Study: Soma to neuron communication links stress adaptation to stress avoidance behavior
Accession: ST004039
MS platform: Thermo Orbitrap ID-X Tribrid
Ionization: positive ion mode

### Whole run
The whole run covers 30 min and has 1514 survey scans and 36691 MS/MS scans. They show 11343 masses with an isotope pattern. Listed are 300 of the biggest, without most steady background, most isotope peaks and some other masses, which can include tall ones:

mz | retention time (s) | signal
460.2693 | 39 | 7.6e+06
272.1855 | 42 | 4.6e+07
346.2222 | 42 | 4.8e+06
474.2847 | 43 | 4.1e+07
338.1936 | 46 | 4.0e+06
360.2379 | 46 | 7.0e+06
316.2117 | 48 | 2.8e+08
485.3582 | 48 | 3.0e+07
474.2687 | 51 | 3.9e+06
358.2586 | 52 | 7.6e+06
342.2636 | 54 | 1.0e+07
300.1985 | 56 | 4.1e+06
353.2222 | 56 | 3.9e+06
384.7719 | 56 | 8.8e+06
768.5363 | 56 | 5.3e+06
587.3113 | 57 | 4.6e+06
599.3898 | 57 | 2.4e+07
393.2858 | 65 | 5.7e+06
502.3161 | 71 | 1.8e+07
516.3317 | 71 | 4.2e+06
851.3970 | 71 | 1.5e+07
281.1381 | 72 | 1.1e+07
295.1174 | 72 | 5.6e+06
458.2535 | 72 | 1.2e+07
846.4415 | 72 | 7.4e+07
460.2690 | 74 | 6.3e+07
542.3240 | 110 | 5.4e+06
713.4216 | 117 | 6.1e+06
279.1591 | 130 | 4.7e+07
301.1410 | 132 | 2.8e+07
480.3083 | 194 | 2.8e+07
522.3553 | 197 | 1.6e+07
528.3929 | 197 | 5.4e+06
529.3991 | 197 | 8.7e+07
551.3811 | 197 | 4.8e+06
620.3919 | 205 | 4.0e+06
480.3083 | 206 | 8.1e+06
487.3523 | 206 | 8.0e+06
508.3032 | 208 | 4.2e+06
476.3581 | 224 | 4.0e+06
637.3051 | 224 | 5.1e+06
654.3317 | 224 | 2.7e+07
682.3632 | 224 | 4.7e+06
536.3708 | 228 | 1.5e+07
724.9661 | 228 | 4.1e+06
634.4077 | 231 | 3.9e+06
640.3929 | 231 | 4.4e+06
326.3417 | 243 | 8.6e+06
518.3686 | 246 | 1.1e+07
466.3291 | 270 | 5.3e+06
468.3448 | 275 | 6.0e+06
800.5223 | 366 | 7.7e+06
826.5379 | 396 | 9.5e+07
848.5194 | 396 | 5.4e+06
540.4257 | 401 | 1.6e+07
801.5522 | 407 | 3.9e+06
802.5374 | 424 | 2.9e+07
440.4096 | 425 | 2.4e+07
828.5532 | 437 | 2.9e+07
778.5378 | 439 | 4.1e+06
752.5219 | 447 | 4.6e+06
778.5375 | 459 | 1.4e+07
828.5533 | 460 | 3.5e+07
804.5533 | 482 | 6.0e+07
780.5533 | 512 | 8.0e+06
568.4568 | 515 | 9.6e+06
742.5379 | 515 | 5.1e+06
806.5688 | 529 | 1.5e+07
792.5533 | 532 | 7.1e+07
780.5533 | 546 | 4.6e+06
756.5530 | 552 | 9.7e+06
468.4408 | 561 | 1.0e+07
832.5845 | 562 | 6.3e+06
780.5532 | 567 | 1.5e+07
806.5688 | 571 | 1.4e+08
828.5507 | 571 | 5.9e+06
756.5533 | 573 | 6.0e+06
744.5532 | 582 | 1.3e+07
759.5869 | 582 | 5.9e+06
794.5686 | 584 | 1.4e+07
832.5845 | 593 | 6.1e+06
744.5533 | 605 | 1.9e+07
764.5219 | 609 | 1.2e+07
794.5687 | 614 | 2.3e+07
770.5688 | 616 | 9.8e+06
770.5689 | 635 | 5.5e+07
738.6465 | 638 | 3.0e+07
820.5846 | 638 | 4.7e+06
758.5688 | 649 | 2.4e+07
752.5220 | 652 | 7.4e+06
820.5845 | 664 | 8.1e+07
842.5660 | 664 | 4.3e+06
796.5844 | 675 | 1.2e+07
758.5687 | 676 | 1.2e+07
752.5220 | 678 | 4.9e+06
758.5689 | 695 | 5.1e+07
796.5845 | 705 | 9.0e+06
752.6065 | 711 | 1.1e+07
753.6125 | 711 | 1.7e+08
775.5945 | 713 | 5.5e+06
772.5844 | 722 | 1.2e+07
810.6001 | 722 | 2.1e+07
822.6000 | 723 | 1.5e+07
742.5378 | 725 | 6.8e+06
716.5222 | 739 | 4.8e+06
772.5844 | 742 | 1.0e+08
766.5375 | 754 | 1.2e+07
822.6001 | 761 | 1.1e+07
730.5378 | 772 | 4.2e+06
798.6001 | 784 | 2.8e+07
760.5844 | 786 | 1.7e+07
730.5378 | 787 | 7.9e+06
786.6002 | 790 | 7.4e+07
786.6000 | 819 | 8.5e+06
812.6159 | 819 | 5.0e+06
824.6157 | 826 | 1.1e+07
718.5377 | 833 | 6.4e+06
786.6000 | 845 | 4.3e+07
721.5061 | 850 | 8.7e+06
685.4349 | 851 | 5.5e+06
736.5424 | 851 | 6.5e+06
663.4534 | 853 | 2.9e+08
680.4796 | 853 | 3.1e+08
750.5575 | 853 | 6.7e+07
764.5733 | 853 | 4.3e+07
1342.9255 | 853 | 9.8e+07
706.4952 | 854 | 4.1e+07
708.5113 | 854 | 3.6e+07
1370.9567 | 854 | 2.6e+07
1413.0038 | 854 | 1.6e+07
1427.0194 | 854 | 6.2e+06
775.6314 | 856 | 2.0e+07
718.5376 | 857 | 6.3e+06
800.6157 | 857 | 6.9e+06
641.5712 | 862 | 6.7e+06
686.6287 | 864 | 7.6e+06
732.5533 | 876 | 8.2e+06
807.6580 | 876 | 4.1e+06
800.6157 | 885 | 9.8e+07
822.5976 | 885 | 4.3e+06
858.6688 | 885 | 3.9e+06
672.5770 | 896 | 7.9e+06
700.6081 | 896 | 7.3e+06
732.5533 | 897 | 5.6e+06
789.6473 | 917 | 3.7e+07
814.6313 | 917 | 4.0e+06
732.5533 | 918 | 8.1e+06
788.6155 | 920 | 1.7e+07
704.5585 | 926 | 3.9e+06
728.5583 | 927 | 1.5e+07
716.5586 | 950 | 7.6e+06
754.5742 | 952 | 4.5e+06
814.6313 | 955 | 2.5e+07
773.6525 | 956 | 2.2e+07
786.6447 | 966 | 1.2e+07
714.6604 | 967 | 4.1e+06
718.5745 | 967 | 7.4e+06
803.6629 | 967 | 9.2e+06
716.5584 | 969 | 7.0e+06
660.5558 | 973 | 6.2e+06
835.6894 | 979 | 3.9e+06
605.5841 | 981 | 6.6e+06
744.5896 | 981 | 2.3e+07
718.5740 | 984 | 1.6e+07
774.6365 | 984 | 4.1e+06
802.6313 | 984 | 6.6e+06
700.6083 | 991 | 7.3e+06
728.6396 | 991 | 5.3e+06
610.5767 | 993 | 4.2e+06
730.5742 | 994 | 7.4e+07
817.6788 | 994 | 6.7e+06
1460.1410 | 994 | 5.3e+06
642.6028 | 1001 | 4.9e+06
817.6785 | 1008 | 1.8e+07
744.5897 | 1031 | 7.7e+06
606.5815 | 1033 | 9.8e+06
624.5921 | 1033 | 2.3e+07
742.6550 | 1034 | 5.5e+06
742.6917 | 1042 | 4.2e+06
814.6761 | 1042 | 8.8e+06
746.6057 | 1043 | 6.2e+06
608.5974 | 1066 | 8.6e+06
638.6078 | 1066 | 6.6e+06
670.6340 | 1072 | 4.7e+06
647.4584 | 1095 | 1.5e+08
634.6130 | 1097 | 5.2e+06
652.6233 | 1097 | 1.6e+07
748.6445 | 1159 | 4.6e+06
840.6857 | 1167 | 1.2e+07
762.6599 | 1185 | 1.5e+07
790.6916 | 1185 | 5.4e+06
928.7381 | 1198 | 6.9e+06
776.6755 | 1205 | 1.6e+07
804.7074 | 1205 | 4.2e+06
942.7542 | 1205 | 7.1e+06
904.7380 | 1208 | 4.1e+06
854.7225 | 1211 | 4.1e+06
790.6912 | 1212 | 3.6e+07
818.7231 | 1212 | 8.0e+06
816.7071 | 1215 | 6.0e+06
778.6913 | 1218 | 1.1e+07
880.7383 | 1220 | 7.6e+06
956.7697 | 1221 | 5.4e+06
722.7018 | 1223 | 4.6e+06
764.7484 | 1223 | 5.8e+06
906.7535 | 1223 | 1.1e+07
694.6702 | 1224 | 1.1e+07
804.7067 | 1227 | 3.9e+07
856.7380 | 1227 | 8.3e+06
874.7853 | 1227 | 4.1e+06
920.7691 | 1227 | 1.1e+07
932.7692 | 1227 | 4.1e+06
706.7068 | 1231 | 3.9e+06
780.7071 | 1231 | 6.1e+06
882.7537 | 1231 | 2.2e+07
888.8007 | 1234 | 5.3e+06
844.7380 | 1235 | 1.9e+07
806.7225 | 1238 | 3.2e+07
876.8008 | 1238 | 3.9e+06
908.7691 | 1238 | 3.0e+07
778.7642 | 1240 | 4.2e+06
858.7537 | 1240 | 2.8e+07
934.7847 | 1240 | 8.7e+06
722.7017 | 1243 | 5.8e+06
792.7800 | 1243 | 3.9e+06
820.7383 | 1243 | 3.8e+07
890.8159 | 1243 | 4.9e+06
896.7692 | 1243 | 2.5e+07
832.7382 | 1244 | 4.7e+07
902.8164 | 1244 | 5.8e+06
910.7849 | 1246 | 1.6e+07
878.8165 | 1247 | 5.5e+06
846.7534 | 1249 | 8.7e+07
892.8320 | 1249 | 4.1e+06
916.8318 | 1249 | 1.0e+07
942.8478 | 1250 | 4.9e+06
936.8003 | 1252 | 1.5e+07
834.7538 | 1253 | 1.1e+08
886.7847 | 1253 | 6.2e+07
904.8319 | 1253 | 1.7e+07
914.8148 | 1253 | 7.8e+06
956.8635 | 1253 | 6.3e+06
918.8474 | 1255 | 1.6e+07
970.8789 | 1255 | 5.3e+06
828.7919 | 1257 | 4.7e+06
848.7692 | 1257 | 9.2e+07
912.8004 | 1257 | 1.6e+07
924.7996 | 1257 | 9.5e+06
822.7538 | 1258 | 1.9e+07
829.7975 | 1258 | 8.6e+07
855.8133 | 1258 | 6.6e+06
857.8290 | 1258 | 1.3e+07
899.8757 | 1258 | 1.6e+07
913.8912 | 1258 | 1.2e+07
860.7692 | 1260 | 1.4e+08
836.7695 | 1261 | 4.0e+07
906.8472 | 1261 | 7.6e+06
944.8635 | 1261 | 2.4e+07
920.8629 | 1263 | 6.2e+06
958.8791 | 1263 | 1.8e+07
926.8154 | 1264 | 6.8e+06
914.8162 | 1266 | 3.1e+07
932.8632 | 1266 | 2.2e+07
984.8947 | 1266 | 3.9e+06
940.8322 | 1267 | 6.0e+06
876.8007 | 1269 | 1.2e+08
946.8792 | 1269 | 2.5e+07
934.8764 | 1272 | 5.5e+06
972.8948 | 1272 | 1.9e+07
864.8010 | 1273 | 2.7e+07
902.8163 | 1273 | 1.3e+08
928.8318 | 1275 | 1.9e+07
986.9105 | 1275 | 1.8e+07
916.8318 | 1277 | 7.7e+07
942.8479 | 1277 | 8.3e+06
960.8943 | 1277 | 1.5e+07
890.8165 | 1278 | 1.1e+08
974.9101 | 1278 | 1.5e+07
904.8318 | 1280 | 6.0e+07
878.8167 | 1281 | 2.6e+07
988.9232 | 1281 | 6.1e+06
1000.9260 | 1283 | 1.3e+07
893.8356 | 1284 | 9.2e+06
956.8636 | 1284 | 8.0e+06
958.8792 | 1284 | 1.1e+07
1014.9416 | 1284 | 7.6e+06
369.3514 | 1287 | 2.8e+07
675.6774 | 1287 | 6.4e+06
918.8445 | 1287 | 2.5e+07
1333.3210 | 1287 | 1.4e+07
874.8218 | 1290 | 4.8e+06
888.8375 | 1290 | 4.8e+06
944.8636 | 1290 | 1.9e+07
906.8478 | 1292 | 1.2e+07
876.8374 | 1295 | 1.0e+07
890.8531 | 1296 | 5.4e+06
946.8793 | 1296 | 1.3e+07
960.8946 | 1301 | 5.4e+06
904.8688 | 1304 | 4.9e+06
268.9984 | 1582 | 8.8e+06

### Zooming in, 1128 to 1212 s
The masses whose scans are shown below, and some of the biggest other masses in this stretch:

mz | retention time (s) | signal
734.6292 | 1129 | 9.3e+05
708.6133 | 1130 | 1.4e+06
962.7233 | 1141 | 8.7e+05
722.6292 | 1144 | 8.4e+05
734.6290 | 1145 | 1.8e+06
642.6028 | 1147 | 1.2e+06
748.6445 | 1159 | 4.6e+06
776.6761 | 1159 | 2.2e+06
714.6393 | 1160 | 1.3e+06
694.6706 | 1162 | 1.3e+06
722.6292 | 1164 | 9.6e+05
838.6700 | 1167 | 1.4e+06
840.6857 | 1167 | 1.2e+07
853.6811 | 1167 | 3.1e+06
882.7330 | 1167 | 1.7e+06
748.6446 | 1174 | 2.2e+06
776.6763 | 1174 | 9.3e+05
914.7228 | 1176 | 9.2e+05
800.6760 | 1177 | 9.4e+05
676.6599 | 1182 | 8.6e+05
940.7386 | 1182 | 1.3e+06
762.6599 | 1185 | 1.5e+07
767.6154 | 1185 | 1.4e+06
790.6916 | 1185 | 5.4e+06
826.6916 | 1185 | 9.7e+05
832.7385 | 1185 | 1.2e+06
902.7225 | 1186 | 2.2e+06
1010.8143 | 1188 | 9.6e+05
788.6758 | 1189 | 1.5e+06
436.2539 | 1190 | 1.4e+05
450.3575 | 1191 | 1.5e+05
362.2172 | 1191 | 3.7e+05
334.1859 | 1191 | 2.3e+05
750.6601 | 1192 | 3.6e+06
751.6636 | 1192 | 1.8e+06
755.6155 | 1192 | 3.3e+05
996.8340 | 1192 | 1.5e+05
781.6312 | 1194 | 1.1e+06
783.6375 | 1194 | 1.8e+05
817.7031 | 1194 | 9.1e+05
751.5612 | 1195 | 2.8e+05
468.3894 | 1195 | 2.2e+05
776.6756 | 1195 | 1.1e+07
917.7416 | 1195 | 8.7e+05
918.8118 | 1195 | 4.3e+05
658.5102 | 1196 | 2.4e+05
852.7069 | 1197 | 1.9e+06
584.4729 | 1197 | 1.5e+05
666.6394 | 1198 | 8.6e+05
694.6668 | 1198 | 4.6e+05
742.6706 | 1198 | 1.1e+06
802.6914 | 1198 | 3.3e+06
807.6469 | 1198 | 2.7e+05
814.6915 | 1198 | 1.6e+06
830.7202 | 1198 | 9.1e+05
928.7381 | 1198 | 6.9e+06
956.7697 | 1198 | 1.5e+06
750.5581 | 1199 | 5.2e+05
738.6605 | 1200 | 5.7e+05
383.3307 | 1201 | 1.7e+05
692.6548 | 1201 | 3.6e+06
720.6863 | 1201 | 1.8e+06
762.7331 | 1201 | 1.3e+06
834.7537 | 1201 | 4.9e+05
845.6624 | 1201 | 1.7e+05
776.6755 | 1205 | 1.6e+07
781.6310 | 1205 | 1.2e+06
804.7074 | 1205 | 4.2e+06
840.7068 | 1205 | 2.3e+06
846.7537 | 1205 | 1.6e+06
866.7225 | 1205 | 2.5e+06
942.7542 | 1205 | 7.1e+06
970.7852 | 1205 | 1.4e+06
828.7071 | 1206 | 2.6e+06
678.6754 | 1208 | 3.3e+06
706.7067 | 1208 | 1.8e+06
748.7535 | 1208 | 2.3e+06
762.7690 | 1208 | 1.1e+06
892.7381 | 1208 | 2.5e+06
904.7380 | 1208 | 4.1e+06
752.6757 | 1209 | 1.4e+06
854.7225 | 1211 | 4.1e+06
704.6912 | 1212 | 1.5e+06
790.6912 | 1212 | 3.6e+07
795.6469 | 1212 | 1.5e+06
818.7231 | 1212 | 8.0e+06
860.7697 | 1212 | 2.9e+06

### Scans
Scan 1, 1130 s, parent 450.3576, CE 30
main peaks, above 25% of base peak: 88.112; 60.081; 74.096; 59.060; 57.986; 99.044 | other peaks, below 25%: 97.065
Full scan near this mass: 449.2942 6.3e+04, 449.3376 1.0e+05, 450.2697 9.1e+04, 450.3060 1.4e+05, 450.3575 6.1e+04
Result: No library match. Formula: undetermined. Small ions: 99.044 C5H7O2+, 97.065 C6H9O+, 88.112 C5H14N+, 74.096 C4H12N+, 60.081 C3H10N+, 59.060 C2H7N2+. The spectrum may be mixed.

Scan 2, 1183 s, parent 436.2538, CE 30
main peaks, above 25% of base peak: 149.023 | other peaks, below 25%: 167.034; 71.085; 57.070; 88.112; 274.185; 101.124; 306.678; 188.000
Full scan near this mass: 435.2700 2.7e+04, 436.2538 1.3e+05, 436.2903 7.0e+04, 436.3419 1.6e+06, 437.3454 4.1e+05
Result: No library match. Formula: undetermined. Small ions: 88.112 C5H14N+, 71.085 C5H11+, 57.070 C4H9+. The spectrum may be mixed.

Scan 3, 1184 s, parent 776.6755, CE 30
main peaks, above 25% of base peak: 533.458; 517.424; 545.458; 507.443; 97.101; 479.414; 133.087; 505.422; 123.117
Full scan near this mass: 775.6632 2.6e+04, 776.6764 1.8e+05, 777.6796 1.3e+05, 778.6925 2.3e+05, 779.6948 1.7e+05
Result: Level 3: TG 45:3 | C48H86O6 | [M+NH4]+. Only the total of carbons and double bonds is known.
Annotated peaks: m/z 97.101 C7H13+; m/z 123.117 C9H15+; m/z 517.424 C33H57O4+

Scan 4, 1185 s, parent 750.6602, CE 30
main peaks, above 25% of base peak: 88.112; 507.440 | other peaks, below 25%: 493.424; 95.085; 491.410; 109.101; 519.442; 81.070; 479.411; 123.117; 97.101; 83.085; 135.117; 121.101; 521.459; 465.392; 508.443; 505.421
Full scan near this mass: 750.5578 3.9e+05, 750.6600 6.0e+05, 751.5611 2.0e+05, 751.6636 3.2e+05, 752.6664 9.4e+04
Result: The ion is C46H88NO6+. (p = 0.98). Class: Glycerolipids.
Annotated peaks: m/z 81.070 C6H9+; m/z 83.085 C6H11+; m/z 95.085 C7H11+; m/z 97.101 C7H13+; m/z 109.101 C8H13+; m/z 121.101 C9H13+; m/z 123.117 C9H15+; m/z 135.117 C10H15+; m/z 491.410 C31H55O4+; m/z 493.424 C31H57O4+; m/z 507.440 C32H59O4+

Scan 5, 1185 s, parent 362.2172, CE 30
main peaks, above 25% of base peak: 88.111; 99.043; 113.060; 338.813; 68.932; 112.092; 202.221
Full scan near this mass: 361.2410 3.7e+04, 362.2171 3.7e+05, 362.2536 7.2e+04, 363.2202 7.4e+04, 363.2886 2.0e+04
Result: Ion formula probably C17H32NO7+. A better scan would help confirm this. (p = 0.74).
Annotated peaks: m/z 88.111 C5H14N+; m/z 99.043 C5H7O2+; m/z 113.060 C6H9O2+

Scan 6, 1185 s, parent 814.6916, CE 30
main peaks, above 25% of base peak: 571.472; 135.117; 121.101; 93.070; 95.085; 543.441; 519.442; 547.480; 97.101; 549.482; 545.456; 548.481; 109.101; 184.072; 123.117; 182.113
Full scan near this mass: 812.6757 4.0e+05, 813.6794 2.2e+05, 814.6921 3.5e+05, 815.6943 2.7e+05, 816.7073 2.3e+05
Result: The ion is C51H92NO6+. (p = 0.99). Class: Glycerolipids.
Annotated peaks: m/z 93.070 C7H9+; m/z 95.085 C7H11+; m/z 97.101 C7H13+; m/z 109.101 C8H13+; m/z 121.101 C9H13+; m/z 123.117 C9H15+; m/z 135.117 C10H15+; m/z 543.441 C35H59O4+; m/z 545.456 C35H61O4+; m/z 571.472 C37H63O4+

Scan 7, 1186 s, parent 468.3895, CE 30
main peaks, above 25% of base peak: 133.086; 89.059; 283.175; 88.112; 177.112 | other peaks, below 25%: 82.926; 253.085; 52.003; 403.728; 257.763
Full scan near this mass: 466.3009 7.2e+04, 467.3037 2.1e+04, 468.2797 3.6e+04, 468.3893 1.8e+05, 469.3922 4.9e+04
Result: Ion formula probably C24H54NO7+. (p = 0.77). Class: Organooxygen compounds.
Annotated peaks: m/z 283.175 C12H27O7+

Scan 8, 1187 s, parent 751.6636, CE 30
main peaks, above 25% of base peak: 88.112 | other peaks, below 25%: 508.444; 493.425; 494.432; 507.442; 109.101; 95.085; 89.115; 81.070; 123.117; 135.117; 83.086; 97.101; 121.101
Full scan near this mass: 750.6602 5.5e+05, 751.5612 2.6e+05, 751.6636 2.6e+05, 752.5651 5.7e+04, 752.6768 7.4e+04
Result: The ion is C46H88NO6+. (p = 0.96) Class: Glycerolipids. The selected precursor is its M+1 isotope peak.

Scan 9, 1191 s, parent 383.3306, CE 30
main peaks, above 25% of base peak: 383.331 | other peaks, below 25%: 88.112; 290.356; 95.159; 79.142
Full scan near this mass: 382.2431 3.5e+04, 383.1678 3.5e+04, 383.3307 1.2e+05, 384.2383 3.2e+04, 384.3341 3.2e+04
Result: Ion formula probably C27H43O+. A better scan would help confirm this.

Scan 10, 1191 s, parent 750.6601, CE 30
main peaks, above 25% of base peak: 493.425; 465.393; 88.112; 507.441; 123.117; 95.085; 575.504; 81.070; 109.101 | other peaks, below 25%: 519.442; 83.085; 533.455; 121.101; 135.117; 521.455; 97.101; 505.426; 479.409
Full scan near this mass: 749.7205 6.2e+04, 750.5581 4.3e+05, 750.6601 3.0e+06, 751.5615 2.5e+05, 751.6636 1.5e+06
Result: The ion is C46H88NO6+. (p = 0.98). Class: Glycerolipids.
Annotated peaks: m/z 81.070 C6H9+; m/z 83.085 C6H11+; m/z 95.085 C7H11+; m/z 97.101 C7H13+; m/z 109.101 C8H13+; m/z 121.101 C9H13+; m/z 123.117 C9H15+; m/z 135.117 C10H15+; m/z 465.393 C29H53O4+; m/z 479.409 C30H55O4+; m/z 493.425 C31H57O4+; m/z 505.426 C32H57O4+; m/z 507.441 C32H59O4+; m/z 521.455 C33H61O4+; m/z 533.455 C34H61O4+

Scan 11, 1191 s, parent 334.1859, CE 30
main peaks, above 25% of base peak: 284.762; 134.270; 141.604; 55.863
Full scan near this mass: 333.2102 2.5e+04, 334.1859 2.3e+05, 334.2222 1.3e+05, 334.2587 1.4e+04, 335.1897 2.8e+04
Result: Ion formula probably C15H28NO7+. A better scan would help confirm this. Much of the strong signal is not assigned to this ion.

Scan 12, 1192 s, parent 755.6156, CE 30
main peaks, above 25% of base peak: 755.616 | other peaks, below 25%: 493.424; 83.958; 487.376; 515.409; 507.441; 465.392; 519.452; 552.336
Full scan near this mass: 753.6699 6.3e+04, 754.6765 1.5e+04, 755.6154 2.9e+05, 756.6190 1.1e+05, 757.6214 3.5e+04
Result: Ion C46H84NaO6+, likely [M+Na]+ of C46H84O6; structure open. (p = 0.95). Class: Glycerolipids.
Annotated peaks: m/z 465.392 C29H53O4+; m/z 487.376 C29H52NaO4+; m/z 493.424 C31H57O4+; m/z 507.441 C32H59O4+; m/z 515.409 C33H55O4+; m/z 519.452 C35H60NaO+; m/z 755.616 C46H84NaO6+ (precursor)

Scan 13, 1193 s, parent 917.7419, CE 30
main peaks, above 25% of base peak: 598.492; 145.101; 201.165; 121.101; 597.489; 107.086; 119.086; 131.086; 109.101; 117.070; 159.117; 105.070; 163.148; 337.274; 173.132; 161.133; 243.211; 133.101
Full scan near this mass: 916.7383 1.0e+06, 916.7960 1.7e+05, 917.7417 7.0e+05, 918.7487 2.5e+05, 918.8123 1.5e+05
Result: The ion is C59H98NO6+. (p = 0.97) Class: Glycerolipids. The selected precursor is its M+1 isotope peak.

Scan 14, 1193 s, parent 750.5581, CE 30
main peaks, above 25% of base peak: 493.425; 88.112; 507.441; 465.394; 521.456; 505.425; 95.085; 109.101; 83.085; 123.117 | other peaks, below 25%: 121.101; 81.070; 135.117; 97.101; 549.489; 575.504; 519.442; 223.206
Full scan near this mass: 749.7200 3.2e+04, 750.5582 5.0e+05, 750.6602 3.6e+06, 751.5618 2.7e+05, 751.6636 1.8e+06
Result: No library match. Formula candidates: C47H77NO4P+, score 0.22. Small ions: 135.117 C10H15+, 123.117 C9H15+, 121.101 C9H13+, 109.101 C8H13+, 97.101 C7H13+, 95.085 C7H11+, 88.112 C5H14N+, 83.085 C6H11+, 81.070 C6H9+. The spectrum may be mixed.

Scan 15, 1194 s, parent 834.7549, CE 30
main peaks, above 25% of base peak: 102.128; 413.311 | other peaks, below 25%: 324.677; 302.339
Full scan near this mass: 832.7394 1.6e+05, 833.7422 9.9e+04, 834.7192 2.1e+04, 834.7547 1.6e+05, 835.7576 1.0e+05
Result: Ion formula probably C52H100NO6+. (p = 0.61)

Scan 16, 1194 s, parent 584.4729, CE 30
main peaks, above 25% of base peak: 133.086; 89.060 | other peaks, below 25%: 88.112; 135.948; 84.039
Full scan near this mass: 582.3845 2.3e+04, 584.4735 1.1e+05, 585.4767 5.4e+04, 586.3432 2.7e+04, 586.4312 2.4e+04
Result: Ion formula probably C30H66NO9+. (p = 0.72).
Annotated peaks: m/z 89.060 C4H9O2+; m/z 133.086 C6H13O3+

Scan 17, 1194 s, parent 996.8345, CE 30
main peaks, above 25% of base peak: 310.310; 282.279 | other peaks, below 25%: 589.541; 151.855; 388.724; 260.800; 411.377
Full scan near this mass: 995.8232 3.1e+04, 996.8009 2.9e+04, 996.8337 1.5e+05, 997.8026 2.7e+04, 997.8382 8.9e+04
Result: Ion formula probably C59H115NO8P+. (p = 0.61).
Annotated peaks: m/z 282.279 C18H36NO+; m/z 310.310 C20H40NO+

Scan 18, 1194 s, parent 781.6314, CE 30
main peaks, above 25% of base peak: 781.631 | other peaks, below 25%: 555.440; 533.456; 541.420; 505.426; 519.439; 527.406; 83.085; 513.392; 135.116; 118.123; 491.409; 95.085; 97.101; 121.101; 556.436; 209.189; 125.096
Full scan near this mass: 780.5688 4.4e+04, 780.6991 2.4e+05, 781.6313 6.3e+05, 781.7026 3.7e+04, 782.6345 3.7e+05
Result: Elutes with scan 3, and together they fit one molecule, C48H86O6, as [M+NH4]+ there and [M+Na]+ here. So this ion is probably C48H86NaO6+.
Annotated peaks: m/z 83.085 C6H11+; m/z 95.085 C7H11+; m/z 97.101 C7H13+; m/z 121.101 C9H13+; m/z 125.096 C8H13O+; m/z 135.116 C10H15+; m/z 209.189 C14H25O+; m/z 491.409 C31H55O4+; m/z 527.406 C32H56NaO4+; m/z 533.456 C34H61O4+; m/z 555.440 C36H59O4+; m/z 781.631 C48H86NaO6+ (precursor)

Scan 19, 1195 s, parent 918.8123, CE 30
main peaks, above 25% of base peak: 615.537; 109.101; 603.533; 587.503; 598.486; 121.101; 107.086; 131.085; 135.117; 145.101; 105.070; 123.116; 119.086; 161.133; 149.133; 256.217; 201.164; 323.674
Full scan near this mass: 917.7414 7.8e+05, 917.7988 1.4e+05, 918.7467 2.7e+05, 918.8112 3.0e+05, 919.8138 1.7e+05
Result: The ion is C57H108NO7+. (p = 0.92). Class: Glycerolipids.
Annotated peaks: m/z 105.070 C8H9+; m/z 107.086 C8H11+; m/z 109.101 C8H13+; m/z 119.086 C9H11+; m/z 121.101 C9H13+; m/z 123.116 C9H15+; m/z 131.085 C10H11+; m/z 135.117 C10H15+; m/z 145.101 C11H13+; m/z 149.133 C11H17+; m/z 201.164 C15H21+; m/z 256.217 C19H28+•; m/z 587.503 C38H67O4+; m/z 603.533 C39H71O4+

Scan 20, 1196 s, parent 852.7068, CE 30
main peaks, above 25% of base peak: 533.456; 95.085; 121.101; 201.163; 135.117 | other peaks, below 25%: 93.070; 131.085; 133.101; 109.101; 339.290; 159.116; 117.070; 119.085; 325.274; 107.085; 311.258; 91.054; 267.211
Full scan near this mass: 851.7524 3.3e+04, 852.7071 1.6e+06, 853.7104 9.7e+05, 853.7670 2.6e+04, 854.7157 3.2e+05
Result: Ion C54H94NO6+, likely [M+NH4]+ of C54H90O6; structure open. (p = 0.99). Class: Glycerolipids.
Annotated peaks: m/z 91.054 C7H7+; m/z 93.070 C7H9+; m/z 95.085 C7H11+; m/z 107.085 C8H11+; m/z 109.101 C8H13+; m/z 117.070 C9H9+; m/z 119.085 C9H11+; m/z 121.101 C9H13+; m/z 131.085 C10H11+; m/z 133.101 C10H13+; m/z 135.117 C10H15+; m/z 159.116 C12H15+; m/z 201.163 C15H21+; m/z 267.211 C20H27+; m/z 311.258 C19H35O3+; m/z 325.274 C20H37O3+; m/z 339.290 C21H39O3+; m/z 533.456 C34H61O4+

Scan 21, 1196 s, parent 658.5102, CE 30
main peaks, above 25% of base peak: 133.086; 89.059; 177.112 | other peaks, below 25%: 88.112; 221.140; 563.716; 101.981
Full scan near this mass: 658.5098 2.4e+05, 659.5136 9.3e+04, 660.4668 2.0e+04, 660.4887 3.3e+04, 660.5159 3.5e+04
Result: Ion formula probably C33H72NO11+. (p = 0.63). Class: Organooxygen compounds.
Annotated peaks: m/z 89.059 C4H9O2+; m/z 133.086 C6H13O3+; m/z 177.112 C8H17O4+; m/z 221.140 C13H19NO2+•

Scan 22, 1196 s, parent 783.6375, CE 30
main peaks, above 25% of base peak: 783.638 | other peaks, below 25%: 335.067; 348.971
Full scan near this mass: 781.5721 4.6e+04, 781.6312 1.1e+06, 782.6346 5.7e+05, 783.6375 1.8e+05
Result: Ion formula probably C48H86NaO6+. The selected precursor is its M+2 isotope peak.

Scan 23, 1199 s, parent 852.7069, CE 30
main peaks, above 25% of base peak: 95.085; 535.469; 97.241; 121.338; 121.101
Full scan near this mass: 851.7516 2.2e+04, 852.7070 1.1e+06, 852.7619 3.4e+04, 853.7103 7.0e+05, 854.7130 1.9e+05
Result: Ion formula probably C54H94NO6+.

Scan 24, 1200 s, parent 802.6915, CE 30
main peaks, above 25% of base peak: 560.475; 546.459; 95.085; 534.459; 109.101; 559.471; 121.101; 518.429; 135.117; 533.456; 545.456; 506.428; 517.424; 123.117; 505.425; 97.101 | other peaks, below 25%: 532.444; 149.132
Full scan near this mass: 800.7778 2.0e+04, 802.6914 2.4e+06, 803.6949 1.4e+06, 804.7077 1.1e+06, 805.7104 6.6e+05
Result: Level 3: TG 47:4 | C50H88O6 | [M+NH4]+. Only the total of carbons and double bonds is known.
Annotated peaks: m/z 95.085 C7H11+; m/z 97.101 C7H13+; m/z 109.101 C8H13+; m/z 121.101 C9H13+; m/z 123.117 C9H15+; m/z 135.117 C10H15+; m/z 149.132 C11H17+; m/z 505.425 C32H57O4+; m/z 517.424 C33H57O4+; m/z 533.456 C34H61O4+; m/z 545.456 C35H61O4+; m/z 559.471 C36H63O4+

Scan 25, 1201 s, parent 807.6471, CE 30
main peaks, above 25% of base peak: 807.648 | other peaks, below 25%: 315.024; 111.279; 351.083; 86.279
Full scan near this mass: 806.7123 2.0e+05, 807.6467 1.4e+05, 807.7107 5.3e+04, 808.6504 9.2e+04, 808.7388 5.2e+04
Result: Elutes with scan 24, and the two masses fit one molecule, C50H88O6, as [M+NH4]+ there and [M+Na]+ here. So this ion is probably C50H88NaO6+.

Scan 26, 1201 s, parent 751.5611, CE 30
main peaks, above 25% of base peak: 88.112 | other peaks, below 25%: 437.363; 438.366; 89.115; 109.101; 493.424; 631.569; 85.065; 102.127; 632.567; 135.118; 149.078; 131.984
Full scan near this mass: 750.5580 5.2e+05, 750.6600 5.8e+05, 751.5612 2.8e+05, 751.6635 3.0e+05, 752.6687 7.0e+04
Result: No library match. Formula: undetermined. Small ions: 109.101 C8H13+, 88.112 C5H14N+. The spectrum may be mixed.

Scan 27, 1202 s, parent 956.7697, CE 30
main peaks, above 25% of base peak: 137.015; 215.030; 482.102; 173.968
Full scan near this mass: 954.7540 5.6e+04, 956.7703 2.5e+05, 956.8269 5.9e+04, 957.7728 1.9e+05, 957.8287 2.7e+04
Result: The ion is C62H102NO6+. A better scan would help confirm this. Much of the strong signal is not assigned to this ion.

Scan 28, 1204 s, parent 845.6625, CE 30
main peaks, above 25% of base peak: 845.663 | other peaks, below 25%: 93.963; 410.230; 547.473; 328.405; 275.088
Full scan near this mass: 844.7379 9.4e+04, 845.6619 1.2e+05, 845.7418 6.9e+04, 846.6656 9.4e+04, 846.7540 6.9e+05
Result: The ion is C53H90NaO6+. This ion alone may not settle the call.

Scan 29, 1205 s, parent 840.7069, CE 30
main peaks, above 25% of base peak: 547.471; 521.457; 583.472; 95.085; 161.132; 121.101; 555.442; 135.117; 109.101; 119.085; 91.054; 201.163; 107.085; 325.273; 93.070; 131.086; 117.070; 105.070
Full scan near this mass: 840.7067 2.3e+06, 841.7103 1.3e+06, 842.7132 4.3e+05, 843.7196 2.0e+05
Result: triacylglycerol; TG 50:6; C53H90O6; [M+NH4]+. Sum composition; the individual chains are not resolved.
Annotated peaks: m/z 91.054 C7H7+; m/z 93.070 C7H9+; m/z 95.085 C7H11+; m/z 105.070 C8H9+; m/z 107.085 C8H11+; m/z 109.101 C8H13+; m/z 117.070 C9H9+; m/z 119.085 C9H11+; m/z 121.101 C9H13+; m/z 131.086 C10H11+; m/z 135.117 C10H15+; m/z 161.132 C12H17+; m/z 201.163 C15H21+; m/z 325.273 C20H37O3+; m/z 521.457 C33H61O4+; m/z 547.471 C35H63O4+; m/z 583.472 C38H63O4+

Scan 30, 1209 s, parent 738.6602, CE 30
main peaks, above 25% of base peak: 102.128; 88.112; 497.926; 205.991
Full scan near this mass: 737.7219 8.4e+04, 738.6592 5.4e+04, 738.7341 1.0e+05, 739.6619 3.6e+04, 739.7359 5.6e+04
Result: Ion formula probably C45H88NO6+. (p = 0.72) The spectrum may be mixed.

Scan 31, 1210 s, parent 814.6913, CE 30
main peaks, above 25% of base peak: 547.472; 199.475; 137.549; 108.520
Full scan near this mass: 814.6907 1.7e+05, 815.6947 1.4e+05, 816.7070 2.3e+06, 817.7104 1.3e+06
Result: Ion formula probably C51H92NO6+. A better scan would help confirm this. Much of the strong signal is not assigned to this ion.

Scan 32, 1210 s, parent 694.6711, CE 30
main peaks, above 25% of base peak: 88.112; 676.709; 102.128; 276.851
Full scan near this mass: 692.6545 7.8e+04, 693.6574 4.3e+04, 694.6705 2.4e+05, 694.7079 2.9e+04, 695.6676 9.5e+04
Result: Ion formula probably C44H88NO4+. A better scan would help confirm this. (p = 0.81)

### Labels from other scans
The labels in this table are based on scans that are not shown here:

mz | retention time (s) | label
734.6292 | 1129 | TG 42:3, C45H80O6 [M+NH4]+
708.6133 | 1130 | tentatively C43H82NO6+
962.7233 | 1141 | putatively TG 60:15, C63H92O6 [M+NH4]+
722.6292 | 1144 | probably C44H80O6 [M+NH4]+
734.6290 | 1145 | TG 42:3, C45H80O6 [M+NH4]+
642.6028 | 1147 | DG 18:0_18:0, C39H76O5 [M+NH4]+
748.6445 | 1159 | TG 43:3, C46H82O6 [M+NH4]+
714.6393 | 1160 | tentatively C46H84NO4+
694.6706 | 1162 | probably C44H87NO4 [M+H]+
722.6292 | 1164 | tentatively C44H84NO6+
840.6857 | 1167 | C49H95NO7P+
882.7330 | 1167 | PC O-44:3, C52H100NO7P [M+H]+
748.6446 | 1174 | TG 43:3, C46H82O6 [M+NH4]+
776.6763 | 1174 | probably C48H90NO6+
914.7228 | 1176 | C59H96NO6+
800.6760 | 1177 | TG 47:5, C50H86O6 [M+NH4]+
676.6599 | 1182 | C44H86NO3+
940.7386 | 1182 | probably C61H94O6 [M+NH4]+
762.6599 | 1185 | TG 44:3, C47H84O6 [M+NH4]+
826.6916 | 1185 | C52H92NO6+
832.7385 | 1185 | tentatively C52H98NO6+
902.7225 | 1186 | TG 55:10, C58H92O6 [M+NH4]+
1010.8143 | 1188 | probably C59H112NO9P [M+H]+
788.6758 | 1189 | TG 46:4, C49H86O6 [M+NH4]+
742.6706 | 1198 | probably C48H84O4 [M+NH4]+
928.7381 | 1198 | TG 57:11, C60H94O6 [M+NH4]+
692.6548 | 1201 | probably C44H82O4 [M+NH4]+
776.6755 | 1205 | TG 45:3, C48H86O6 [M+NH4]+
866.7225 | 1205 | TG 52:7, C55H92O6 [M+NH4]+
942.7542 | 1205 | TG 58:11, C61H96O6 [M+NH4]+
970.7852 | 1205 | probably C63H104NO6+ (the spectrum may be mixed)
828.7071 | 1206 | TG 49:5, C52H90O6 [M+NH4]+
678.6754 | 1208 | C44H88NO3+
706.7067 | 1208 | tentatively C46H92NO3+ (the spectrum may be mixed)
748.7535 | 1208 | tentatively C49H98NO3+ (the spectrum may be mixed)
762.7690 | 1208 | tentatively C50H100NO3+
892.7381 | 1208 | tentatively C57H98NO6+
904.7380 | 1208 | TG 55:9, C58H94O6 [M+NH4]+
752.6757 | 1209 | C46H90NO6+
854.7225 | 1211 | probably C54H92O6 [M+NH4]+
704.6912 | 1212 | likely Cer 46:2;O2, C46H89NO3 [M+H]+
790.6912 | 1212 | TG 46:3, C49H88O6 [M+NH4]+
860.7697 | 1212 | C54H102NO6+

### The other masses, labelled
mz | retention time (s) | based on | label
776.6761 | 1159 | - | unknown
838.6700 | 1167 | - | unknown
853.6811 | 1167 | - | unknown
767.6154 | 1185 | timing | probably [M+Na]+ of the molecule that gives 762.6599 (TG 44:3)
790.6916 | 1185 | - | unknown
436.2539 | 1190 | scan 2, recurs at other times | unknown (perhaps background, or a peak's tail)
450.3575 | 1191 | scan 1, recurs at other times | unknown (perhaps background, or a peak's tail)
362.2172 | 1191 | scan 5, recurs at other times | tentatively C17H32NO7+ (perhaps background, or a peak's tail)
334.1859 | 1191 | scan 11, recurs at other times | tentatively C15H28NO7+ (the spectrum may be mixed) (perhaps background, or a peak's tail)
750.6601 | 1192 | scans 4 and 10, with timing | probably [M+NH4]+ of the molecule that gives 755.6155 (C46H84O6)
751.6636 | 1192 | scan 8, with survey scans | probably an isotope peak of 750.6601
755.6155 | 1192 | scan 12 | probably C46H84O6 [M+Na]+
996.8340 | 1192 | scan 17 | tentatively C59H115NO8P+
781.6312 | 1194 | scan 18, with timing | probably [M+Na]+ of the molecule that gives 776.6756 (TG 45:3)
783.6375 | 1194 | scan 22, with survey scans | probably an isotope peak of 781.6312
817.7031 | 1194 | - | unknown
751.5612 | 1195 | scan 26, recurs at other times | unknown (perhaps background, or a peak's tail)
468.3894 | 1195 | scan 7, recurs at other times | tentatively C24H54NO7+ (perhaps background, or a peak's tail)
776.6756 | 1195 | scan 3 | TG 45:3, C48H86O6 [M+NH4]+
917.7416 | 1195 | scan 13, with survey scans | probably an isotope peak of 916.7382
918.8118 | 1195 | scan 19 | C57H108NO7+
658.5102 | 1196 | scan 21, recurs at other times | tentatively C33H72NO11+ (perhaps background, or a peak's tail)
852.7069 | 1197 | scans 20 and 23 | probably C54H90O6 [M+NH4]+
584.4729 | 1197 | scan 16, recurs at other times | tentatively C30H66NO9+ (perhaps background, or a peak's tail)
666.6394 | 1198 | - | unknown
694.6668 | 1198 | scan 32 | tentatively C44H88NO4+
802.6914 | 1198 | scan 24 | TG 47:4, C50H88O6 [M+NH4]+
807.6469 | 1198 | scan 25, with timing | probably [M+Na]+ of the molecule that gives 802.6914 (TG 47:4)
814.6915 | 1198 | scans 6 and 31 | C51H92NO6+
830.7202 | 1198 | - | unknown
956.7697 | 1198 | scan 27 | probably C62H102NO6+ (the spectrum may be mixed)
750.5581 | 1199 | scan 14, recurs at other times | unknown (perhaps background, or a peak's tail)
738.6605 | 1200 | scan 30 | tentatively C45H88NO6+ (the spectrum may be mixed)
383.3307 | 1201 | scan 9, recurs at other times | tentatively C27H43O+ (perhaps background, or a peak's tail)
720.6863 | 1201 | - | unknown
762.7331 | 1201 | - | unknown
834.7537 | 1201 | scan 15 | tentatively C52H100NO6+
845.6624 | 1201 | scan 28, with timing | probably [M+Na]+ of the molecule that gives 840.7068 (TG 50:6)
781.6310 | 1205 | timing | probably [M+Na]+ of the molecule that gives 776.6755 (TG 45:3)
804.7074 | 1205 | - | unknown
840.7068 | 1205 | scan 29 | TG 50:6, C53H90O6 [M+NH4]+
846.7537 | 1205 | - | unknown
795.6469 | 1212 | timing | probably [M+Na]+ of the molecule that gives 790.6912 (TG 46:3)
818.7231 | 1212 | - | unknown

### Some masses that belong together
- At 1185 s, 2 masses probably come from one molecule, TG 44:3 (C47H84O6): 762.6599 [M+NH4]+ and 767.6154 [M+Na]+.
- At 1192 s, 2 masses probably come from one molecule, C46H84O6: 755.6155 [M+Na]+ and 750.6601 [M+NH4]+.
- At 1195 s, 2 masses probably come from one molecule, TG 45:3 (C48H86O6): 776.6756 [M+NH4]+ and 781.6312 [M+Na]+.
- At 1198 s, 2 masses probably come from one molecule, TG 47:4 (C50H88O6): 802.6914 [M+NH4]+ and 807.6469 [M+Na]+.
- At 1205 s, 2 masses probably come from one molecule, TG 50:6 (C53H90O6): 840.7068 [M+NH4]+ and 845.6624 [M+Na]+.
- At 1205 s, 2 masses probably come from one molecule, TG 45:3 (C48H86O6): 776.6755 [M+NH4]+ and 781.6310 [M+Na]+.
- At 1212 s, 2 masses probably come from one molecule, TG 46:3 (C49H88O6): 790.6912 [M+NH4]+ and 795.6469 [M+Na]+.